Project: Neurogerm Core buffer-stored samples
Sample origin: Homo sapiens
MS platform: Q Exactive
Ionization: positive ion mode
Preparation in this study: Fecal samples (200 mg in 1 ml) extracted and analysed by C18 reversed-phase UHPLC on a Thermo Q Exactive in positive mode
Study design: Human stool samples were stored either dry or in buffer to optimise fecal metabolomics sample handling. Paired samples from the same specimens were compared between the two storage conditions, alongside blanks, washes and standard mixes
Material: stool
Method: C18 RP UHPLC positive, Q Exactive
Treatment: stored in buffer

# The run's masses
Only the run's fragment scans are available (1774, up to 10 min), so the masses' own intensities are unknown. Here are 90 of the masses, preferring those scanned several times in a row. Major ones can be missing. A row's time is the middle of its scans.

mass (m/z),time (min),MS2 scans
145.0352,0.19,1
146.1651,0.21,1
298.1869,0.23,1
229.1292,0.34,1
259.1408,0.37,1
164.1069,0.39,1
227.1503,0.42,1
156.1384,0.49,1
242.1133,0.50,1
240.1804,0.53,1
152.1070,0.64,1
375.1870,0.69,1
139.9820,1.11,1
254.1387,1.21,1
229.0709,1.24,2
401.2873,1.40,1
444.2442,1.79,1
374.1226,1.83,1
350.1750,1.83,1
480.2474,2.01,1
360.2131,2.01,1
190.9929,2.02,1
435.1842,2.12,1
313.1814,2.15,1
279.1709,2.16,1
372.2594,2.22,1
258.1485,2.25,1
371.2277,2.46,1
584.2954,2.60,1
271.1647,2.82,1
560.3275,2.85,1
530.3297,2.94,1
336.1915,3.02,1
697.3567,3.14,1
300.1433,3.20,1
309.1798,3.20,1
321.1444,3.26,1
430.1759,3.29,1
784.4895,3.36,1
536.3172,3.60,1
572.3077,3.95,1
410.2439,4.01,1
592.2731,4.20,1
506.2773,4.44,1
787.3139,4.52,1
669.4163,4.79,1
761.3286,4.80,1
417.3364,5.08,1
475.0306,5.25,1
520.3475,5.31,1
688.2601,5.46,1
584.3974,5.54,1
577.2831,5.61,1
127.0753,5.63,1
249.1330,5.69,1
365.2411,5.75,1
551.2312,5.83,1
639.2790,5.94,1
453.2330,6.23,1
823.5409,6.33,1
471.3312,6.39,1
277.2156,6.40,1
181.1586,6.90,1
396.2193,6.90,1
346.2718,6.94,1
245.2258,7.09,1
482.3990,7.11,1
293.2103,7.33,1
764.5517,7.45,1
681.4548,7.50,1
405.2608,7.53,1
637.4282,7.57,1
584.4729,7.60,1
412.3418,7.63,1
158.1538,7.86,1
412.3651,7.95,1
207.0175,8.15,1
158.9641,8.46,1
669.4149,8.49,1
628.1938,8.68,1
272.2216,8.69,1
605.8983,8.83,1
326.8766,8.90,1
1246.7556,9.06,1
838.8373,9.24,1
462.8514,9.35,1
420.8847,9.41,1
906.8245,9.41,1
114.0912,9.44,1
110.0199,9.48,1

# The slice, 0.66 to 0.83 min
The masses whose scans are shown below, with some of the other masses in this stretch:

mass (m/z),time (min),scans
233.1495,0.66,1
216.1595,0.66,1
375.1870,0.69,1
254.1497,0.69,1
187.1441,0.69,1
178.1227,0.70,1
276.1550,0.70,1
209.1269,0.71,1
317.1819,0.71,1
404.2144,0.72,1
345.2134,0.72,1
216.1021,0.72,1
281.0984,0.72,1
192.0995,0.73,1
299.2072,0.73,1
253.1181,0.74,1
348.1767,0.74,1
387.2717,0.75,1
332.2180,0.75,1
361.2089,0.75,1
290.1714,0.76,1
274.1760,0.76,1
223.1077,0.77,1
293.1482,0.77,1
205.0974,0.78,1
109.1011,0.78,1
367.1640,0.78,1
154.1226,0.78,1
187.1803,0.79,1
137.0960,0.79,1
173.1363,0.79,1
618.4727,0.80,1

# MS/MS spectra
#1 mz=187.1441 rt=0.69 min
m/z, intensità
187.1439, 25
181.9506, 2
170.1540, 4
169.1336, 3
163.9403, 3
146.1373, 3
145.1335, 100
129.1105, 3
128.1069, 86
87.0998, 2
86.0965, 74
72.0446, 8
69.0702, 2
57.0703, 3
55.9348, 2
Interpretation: Neutral formula C9H18N2O2 ([M+H]+); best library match N-(5-acetamidopentyl)acetamide, SMILES CC(=O)NCCCCCNC(C)=O.
Annotated peaks: 69.0702: C5H9+ | 72.0446: C3H6NO+ | 86.0965: C5H12N+ | 128.1069: C7H14NO+ (piece *CCCCCNC(C)=O) | 145.1335: C7H17N2O+ | 169.1336: C9H17N2O+ | 187.1439: C9H19N2O2+ precursor

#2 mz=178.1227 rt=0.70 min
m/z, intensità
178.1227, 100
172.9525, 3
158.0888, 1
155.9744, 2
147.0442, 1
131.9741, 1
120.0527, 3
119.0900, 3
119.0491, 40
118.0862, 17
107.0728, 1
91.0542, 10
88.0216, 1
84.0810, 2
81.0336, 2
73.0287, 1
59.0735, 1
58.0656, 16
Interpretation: Composition C11H16NO+; not identified further. Confidence 1.00.
Ranked candidates for C11H16NO [M]+: 34% (3-formylphenyl)methyl-trimethylazanium, C[N+](C)(C)Cc1cccc(C=O)c1 | 27% (2-formylphenyl)methyl-trimethylazanium, C[N+](C)(C)Cc1ccccc1C=O | 16% trimethyl(phenacyl)azanium, C[N+](C)(C)CC(=O)c1ccccc1 | 4% (4-formylphenyl)methyl-trimethylazanium, C[N+](C)(C)Cc1ccc(C=O)cc1 | 19% something else
Annotated peaks: 58.0656: C3H8N+ | 84.0810: C5H10N+ | 91.0542: C7H7+ | 119.0491: C8H7O+ | 178.1227: C11H16NO+ precursor

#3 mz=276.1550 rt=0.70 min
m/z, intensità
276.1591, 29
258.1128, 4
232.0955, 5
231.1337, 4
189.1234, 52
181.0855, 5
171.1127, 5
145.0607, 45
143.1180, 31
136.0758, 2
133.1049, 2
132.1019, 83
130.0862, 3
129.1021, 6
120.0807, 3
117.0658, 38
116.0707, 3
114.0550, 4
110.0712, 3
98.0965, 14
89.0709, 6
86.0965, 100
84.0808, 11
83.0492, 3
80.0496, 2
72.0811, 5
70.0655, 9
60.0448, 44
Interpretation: C11H22N3O5+; most likely C11H21N3O5 as [M+H]+. No structure assigned. Confidence 1.00.
Ranked candidates for C11H21N3O5 [M+H]+: 45% Ser-Gly-Leu, CC(C)CC(NC(=O)CNC(=O)C(N)CO)C(=O)O | 5% Ser-Gly-Ile, CCC(C)C(NC(=O)CNC(=O)C(N)CO)C(=O)O | 50% something else
Annotated peaks: 60.0448: C2H6NO+ | 70.0655: C4H8N+ | 72.0811: C4H10N+ | 84.0808: C5H10N+ | 86.0965: C5H12N+ | 89.0709: C3H9N2O+ | 98.0965: C6H12N+ | 117.0658: C4H9N2O2+ | 129.1021: C6H13N2O+ | 132.1019: C6H14NO2+ | 143.1180: C7H15N2O+ | 145.0607: C5H9N2O3+ | 171.1127: C8H15N2O2+ | 181.0855: C10H13O3+ | 189.1234: C8H17N2O3+

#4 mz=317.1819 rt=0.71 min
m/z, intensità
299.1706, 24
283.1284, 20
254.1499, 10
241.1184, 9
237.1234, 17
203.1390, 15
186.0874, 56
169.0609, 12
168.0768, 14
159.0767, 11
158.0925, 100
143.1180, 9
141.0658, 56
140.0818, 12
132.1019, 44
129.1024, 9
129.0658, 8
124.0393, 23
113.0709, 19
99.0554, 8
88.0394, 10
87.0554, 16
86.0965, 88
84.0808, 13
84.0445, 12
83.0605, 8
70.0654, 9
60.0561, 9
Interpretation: C13H25N4O5+; most likely C13H24N4O5 as [M+H]+. No structure assigned. Confidence 0.99. Class: Polypeptides.
Ranked candidates for C13H24N4O5 [M+H]+: 11% Asn-Ala-Ile, CCC(C)C(NC(=O)C(C)NC(=O)C(N)CC(N)=O)C(=O)O | 11% Asn-Ala-Leu, CC(C)CC(NC(=O)C(C)NC(=O)C(N)CC(N)=O)C(=O)O | 78% something else
Annotated peaks: 70.0654: C4H8N+ | 83.0605: C4H7N2+ | 84.0445: C4H6NO+ | 84.0808: C5H10N+ | 86.0965: C5H12N+ | 87.0554: C3H7N2O+ | 88.0394: C3H6NO2+ | 99.0554: C4H7N2O+ | 113.0709: C5H9N2O+ | 124.0393: C6H6NO2+ | 129.0658: C5H9N2O2+ | 129.1024: C6H13N2O+ | 132.1019: C6H14NO2+ | 140.0818: C6H10N3O+ | 141.0658: C6H9N2O2+ | 143.1180: C7H15N2O+ | 158.0925: C6H12N3O2+ | 159.0767: C6H11N2O3+ | 168.0768: C7H10N3O2+ | 169.0609: C7H9N2O3+ | 186.0874: C7H12N3O3+ | 203.1390: C9H19N2O3+ | 237.1234: C12H17N2O3+ | 241.1184: C11H17N2O4+ | 254.1499: C12H20N3O3+ | 299.1706: C13H23N4O4+

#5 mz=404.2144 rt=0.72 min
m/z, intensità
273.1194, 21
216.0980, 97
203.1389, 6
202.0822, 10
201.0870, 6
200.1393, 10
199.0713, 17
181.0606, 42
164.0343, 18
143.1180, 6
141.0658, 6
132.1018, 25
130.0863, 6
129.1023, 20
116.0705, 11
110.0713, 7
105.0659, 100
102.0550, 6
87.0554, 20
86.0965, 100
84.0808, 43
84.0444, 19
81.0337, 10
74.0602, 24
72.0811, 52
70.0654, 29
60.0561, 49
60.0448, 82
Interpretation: Best ion formula, uncertain: C16H30N5O7+. Confidence 0.55.
Annotated peaks: 60.0448: C2H6NO+ | 70.0654: C4H8N+ | 72.0811: C4H10N+ | 74.0602: C3H8NO+ | 81.0337: C5H5O+ | 84.0444: C4H6NO+ | 84.0808: C5H10N+ | 86.0965: C5H12N+ | 87.0554: C3H7N2O+ | 102.0550: C4H8NO2+ | 105.0659: C3H9N2O2+ | 110.0713: C5H8N3+ | 116.0705: C5H10NO2+ | 129.1023: C6H13N2O+ | 130.0863: C6H12NO2+ | 132.1018: C6H14NO2+ | 141.0658: C6H9N2O2+ | 143.1180: C7H15N2O+ | 164.0343: C8H6NO3+ | 181.0606: C8H9N2O3+ | 199.0713: C8H11N2O4+ | 200.1393: C9H18N3O2+ | 201.0870: C8H13N2O4+ | 202.0822: C7H12N3O4+ | 203.1389: C9H19N2O3+ | 216.0980: C8H14N3O4+ | 273.1194: C10H17N4O5+

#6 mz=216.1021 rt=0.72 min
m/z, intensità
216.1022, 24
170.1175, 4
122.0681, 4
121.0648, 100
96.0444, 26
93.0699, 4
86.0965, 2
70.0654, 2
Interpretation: C13H14NO2+; most likely C13H13NO2 as [M+H]+. No structure assigned. Confidence 0.80.
Annotated peaks: 96.0444: C5H6NO+ | 121.0648: C8H9O+ | 216.1022: C13H14NO2+ precursor

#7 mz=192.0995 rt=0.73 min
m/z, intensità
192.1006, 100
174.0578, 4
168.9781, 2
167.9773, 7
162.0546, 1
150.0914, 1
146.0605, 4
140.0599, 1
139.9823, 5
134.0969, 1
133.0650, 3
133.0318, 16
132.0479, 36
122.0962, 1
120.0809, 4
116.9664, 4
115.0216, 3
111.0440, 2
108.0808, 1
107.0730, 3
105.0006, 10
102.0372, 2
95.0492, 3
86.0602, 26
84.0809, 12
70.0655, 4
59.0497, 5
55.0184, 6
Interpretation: Best ion formula, uncertain: C9H15NNaO2+. Another ion of the same compound would help confirm this.

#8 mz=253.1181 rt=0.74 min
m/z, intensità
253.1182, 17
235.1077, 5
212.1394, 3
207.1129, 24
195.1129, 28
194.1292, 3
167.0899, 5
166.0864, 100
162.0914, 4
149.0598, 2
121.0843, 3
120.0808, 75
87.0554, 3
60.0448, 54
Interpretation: [M+H]+ of Ser-phe (C12H16N2O4); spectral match. NC(CO)C(=O)NC(Cc1ccccc1)C(=O)O.
Annotated peaks: 60.0448: C2H6NO+ | 87.0554: C3H7N2O+ | 120.0808: C8H10N+ phenylalanine immonium | 149.0598: C9H9O2+ (piece *C(Cc1ccccc1)C(=O)O) | 162.0914: C10H12NO+ | 166.0864: C9H12NO2+ (piece *NC(Cc1ccccc1)C(=O)O) | 195.1129: C10H15N2O2+ | 207.1129: C11H15N2O2+ | 235.1077: C12H15N2O3+ | 253.1182: C12H17N2O4+ precursor

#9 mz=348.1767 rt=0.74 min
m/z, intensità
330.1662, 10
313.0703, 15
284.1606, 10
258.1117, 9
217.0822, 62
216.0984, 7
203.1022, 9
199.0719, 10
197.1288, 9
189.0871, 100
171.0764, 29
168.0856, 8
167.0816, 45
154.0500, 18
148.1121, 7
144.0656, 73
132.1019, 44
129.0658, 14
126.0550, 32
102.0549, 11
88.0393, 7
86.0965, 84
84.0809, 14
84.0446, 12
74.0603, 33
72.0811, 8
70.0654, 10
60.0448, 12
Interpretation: C14H26N3O7+; most likely C14H25N3O7 as [M+H]+. No structure assigned. Confidence 0.97.
Ranked candidates for C14H25N3O7 [M+H]+: 10% Asp-Thr-Leu, CC(C)CC(NC(=O)C(NC(=O)C(N)CC(=O)O)C(C)O)C(=O)O | 8% Asp-Thr-Ile, CCC(C)C(NC(=O)C(NC(=O)C(N)CC(=O)O)C(C)O)C(=O)O | 82% something else
Annotated peaks: 60.0448: C2H6NO+ | 70.0654: C4H8N+ | 72.0811: C4H10N+ | 74.0603: C3H8NO+ | 84.0446: C4H6NO+ | 84.0809: C5H10N+ | 86.0965: C5H12N+ | 88.0393: C3H6NO2+ | 102.0549: C4H8NO2+ | 126.0550: C6H8NO2+ | 129.0658: C5H9N2O2+ | 132.1019: C6H14NO2+ | 144.0656: C6H10NO3+ | 148.1121: C10H14N+ | 154.0500: C7H8NO3+ | 167.0816: C8H11N2O2+ | 171.0764: C7H11N2O3+ | 189.0871: C7H13N2O4+ | 197.1288: C10H17N2O2+ | 199.0719: C8H11N2O4+ | 203.1022: C8H15N2O4+ | 216.0984: C8H14N3O4+ | 217.0822: C8H13N2O5+ | 284.1606: C13H22N3O4+ | 330.1662: C14H24N3O6+

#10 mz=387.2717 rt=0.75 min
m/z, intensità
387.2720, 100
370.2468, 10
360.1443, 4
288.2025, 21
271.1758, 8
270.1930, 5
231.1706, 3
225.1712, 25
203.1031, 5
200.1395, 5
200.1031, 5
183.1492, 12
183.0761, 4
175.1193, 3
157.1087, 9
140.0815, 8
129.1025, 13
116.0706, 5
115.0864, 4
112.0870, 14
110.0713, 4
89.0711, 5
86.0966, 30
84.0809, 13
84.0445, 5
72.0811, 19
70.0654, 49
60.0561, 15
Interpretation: C17H35N6O4+; most likely C17H34N6O4 as [M+H]+. No structure assigned. Confidence 0.98.
Annotated peaks: 70.0654: C4H8N+ | 72.0811: C4H10N+ | 84.0445: C4H6NO+ | 84.0809: C5H10N+ | 86.0966: C5H12N+ | 89.0711: C3H9N2O+ | 110.0713: C5H8N3+ | 112.0870: C5H10N3+ | 115.0864: C5H11N2O+ | 116.0706: C5H10NO2+ | 129.1025: C6H13N2O+ | 140.0815: C6H10N3O+ | 157.1087: C6H13N4O+ | 175.1193: C6H15N4O2+ | 183.0761: C8H11N2O3+ | 183.1492: C10H19N2O+ | 200.1031: C8H14N3O3+ | 200.1395: C9H18N3O2+ | 225.1712: C11H21N4O+ | 231.1706: C11H23N2O3+ | 270.1930: C12H24N5O2+ | 271.1758: C12H23N4O3+ | 288.2025: C12H26N5O3+ | 387.2720: C17H35N6O4+ precursor

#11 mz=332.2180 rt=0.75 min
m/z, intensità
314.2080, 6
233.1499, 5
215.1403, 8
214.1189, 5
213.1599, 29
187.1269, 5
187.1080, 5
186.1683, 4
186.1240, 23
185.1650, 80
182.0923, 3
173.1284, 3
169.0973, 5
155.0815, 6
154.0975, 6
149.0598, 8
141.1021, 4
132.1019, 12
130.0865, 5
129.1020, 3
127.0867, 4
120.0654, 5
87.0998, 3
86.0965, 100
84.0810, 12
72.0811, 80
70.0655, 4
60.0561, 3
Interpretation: C15H30N3O5+; most likely C15H29N3O5 as [M+H]+. No structure assigned. Confidence 0.96.
Ranked candidates for C15H29N3O5 [M+H]+: 9% Leu-Val-Thr, CC(C)CC(N)C(=O)NC(C(=O)NC(C(=O)O)C(C)O)C(C)C | 3% Ile-Val-Thr, CCC(C)C(N)C(=O)NC(C(=O)NC(C(=O)O)C(C)O)C(C)C | 88% something else
Annotated peaks: 70.0655: C4H8N+ | 72.0811: C4H10N+ | 84.0810: C5H10N+ | 86.0965: C5H12N+ | 120.0654: C4H10NO3+ | 127.0867: C6H11N2O+ | 130.0865: C6H12NO2+ | 132.1019: C6H14NO2+ | 141.1021: C7H13N2O+ | 149.0598: C9H9O2+ | 154.0975: C7H12N3O+ | 155.0815: C7H11N2O2+ | 169.0973: C8H13N2O2+ | 185.1650: C10H21N2O+ | 186.1240: C8H16N3O2+ | 187.1080: C8H15N2O3+ | 213.1599: C11H21N2O2+ | 214.1189: C9H16N3O3+ | 233.1499: C10H21N2O4+ | 314.2080: C15H28N3O4+

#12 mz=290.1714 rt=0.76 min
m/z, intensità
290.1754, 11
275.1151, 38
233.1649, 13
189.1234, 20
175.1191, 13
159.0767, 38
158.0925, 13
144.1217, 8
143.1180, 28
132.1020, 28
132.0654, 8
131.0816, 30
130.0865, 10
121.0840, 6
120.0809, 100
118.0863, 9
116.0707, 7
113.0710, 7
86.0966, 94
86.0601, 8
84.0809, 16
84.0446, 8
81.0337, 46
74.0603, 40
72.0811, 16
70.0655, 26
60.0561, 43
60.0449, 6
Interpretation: Best ion formula, uncertain: C12H24N3O5+. This scan alone may not settle the call. Confidence 0.67.
Annotated peaks: 60.0449: C2H6NO+ | 70.0655: C4H8N+ | 72.0811: C4H10N+ | 74.0603: C3H8NO+ | 81.0337: C5H5O+ | 84.0446: C4H6NO+ | 84.0809: C5H10N+ | 86.0601: C4H8NO+ | 86.0966: C5H12N+ | 113.0710: C5H9N2O+ | 116.0707: C5H10NO2+ | 118.0863: C5H12NO2+ | 120.0809: C8H10N+ | 130.0865: C6H12NO2+ | 131.0816: C5H11N2O2+ | 132.0654: C5H10NO3+ | 132.1020: C6H14NO2+ | 143.1180: C7H15N2O+ | 158.0925: C6H12N3O2+ | 159.0767: C6H11N2O3+ | 189.1234: C8H17N2O3+

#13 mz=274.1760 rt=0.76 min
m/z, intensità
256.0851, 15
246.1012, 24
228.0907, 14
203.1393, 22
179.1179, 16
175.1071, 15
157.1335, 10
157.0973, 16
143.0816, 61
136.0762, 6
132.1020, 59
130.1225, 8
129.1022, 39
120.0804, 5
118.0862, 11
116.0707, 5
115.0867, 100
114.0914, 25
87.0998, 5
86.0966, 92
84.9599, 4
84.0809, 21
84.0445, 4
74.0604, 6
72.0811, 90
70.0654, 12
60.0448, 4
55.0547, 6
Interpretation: C12H24N3O4+; most likely C12H23N3O4 as [M+H]+. No structure assigned. Confidence 0.98.
Annotated peaks: 55.0547: C4H7+ | 70.0654: C4H8N+ | 72.0811: C4H10N+ | 74.0604: C3H8NO+ | 84.0445: C4H6NO+ | 84.0809: C5H10N+ | 86.0966: C5H12N+ | 114.0914: C6H12NO+ | 115.0867: C5H11N2O+ | 116.0707: C5H10NO2+ | 118.0862: C5H12NO2+ | 120.0804: C8H10N+ | 129.1022: C6H13N2O+ | 130.1225: C7H16NO+ | 132.1020: C6H14NO2+ | 136.0762: C8H10NO+ | 143.0816: C6H11N2O2+ | 157.0973: C7H13N2O2+ | 157.1335: C8H17N2O+ | 175.1071: C7H15N2O3+ | 179.1179: C10H15N2O+ | 203.1393: C9H19N2O3+

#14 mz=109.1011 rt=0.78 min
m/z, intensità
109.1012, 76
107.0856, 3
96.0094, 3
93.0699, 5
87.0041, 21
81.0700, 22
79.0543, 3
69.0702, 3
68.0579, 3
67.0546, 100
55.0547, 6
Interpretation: Composition C8H13+; not identified further. Confidence 1.00.
Annotated peaks: 55.0547: C4H7+ | 67.0546: C5H7+ | 81.0700: C6H9+ | 93.0699: C7H9+ | 109.1012: C8H13+ precursor

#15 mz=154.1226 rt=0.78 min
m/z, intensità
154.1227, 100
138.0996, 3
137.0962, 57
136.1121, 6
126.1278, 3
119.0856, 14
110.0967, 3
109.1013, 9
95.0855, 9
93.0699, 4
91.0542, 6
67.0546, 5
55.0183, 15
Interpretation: Composition C9H16NO+; not identified further. Confidence 1.00.
Annotated peaks: 55.0183: C3H3O+ | 67.0546: C5H7+ | 91.0542: C7H7+ | 93.0699: C7H9+ | 95.0855: C7H11+ | 109.1013: C8H13+ | 110.0967: C7H12N+ | 119.0856: C9H11+ | 126.1278: C8H16N+ | 136.1121: C9H14N+ | 137.0962: C9H13O+ | 154.1227: C9H16NO+ precursor

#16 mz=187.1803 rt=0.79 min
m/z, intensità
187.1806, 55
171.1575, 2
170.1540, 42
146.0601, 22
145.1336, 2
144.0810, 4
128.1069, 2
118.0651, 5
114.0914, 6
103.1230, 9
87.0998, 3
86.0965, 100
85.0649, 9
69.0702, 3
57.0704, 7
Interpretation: C10H23N2O+; most likely C10H22N2O as [M+H]+. No structure assigned. Confidence 0.99.
Ranked candidates for C10H22N2O [M+H]+: 8% C5:0 Cadaverine, CCCCC(=O)NCCCCCN (in silico) | 4% N-(5-aminopentyl)-3-methylbutanamide, CC(C)CC(=O)NCCCCCN (in silico) | 88% something else
Annotated peaks: 57.0704: C4H9+ | 85.0649: C5H9O+ | 86.0965: C5H12N+ | 103.1230: C5H15N2+ | 114.0914: C6H12NO+ | 170.1540: C10H20NO+ | 187.1806: C10H23N2O+ precursor

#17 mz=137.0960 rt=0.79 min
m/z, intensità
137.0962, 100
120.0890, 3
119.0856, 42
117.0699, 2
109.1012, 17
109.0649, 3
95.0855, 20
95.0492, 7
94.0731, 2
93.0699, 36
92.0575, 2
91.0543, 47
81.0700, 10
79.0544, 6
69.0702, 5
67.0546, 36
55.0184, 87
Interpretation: Composition C9H13O+; not identified further. Confidence 0.99.
Annotated peaks: 55.0184: C3H3O+ | 67.0546: C5H7+ | 69.0702: C5H9+ | 79.0544: C6H7+ | 81.0700: C6H9+ | 91.0543: C7H7+ | 93.0699: C7H9+ | 95.0492: C6H7O+ | 95.0855: C7H11+ | 109.1012: C8H13+ | 119.0856: C9H11+ | 137.0962: C9H13O+ precursor

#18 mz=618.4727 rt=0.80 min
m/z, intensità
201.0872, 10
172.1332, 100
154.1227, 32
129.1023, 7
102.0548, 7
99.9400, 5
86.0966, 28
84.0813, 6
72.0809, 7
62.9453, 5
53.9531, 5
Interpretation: Low-mass fragments fit 172.1332 C9H18NO2+, 154.1227 C9H16NO+, 129.1023 C6H13N2O+, 102.0548 C4H8NO2+, 86.0966 C5H12N+, 84.0813 C5H10N+, 72.0809 C4H10N+.

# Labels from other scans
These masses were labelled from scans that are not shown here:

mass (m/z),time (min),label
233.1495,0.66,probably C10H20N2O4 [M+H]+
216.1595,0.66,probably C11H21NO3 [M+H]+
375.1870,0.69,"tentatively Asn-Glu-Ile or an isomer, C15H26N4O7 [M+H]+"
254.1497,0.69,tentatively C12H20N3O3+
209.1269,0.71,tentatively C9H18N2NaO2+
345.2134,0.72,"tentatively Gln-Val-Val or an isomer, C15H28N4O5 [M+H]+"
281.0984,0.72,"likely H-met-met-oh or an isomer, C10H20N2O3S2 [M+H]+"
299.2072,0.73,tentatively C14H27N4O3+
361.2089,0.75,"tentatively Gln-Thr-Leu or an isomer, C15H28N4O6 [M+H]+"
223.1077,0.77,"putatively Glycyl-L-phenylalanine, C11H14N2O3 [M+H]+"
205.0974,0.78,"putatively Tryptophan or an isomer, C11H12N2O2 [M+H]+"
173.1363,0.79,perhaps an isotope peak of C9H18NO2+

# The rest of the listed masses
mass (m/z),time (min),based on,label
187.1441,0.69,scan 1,"putatively N-(5-acetamidopentyl)acetamide, C9H18N2O2 [M+H]+"
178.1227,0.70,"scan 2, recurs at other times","C11H16NO+ (perhaps background, or a peak's tail)"
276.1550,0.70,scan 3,probably C11H21N3O5 [M+H]+
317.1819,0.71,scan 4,probably C13H24N4O5 [M+H]+
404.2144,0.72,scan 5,tentatively C16H30N5O7+
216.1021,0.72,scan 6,probably C13H13NO2 [M+H]+
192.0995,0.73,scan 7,tentatively C9H15NNaO2+
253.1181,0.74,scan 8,"putatively Ser-phe, C12H16N2O4 [M+H]+"
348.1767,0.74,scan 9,probably C14H25N3O7 [M+H]+
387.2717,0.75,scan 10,probably C17H34N6O4 [M+H]+
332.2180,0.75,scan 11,probably C15H29N3O5 [M+H]+
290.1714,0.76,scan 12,tentatively C12H24N3O5+
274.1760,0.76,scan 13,probably C12H23N3O4 [M+H]+
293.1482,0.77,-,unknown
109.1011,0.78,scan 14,C8H13+
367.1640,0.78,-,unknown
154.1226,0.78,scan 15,C9H16NO+
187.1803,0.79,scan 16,probably C10H22N2O [M+H]+
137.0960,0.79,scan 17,C9H13O+
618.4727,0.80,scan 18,unknown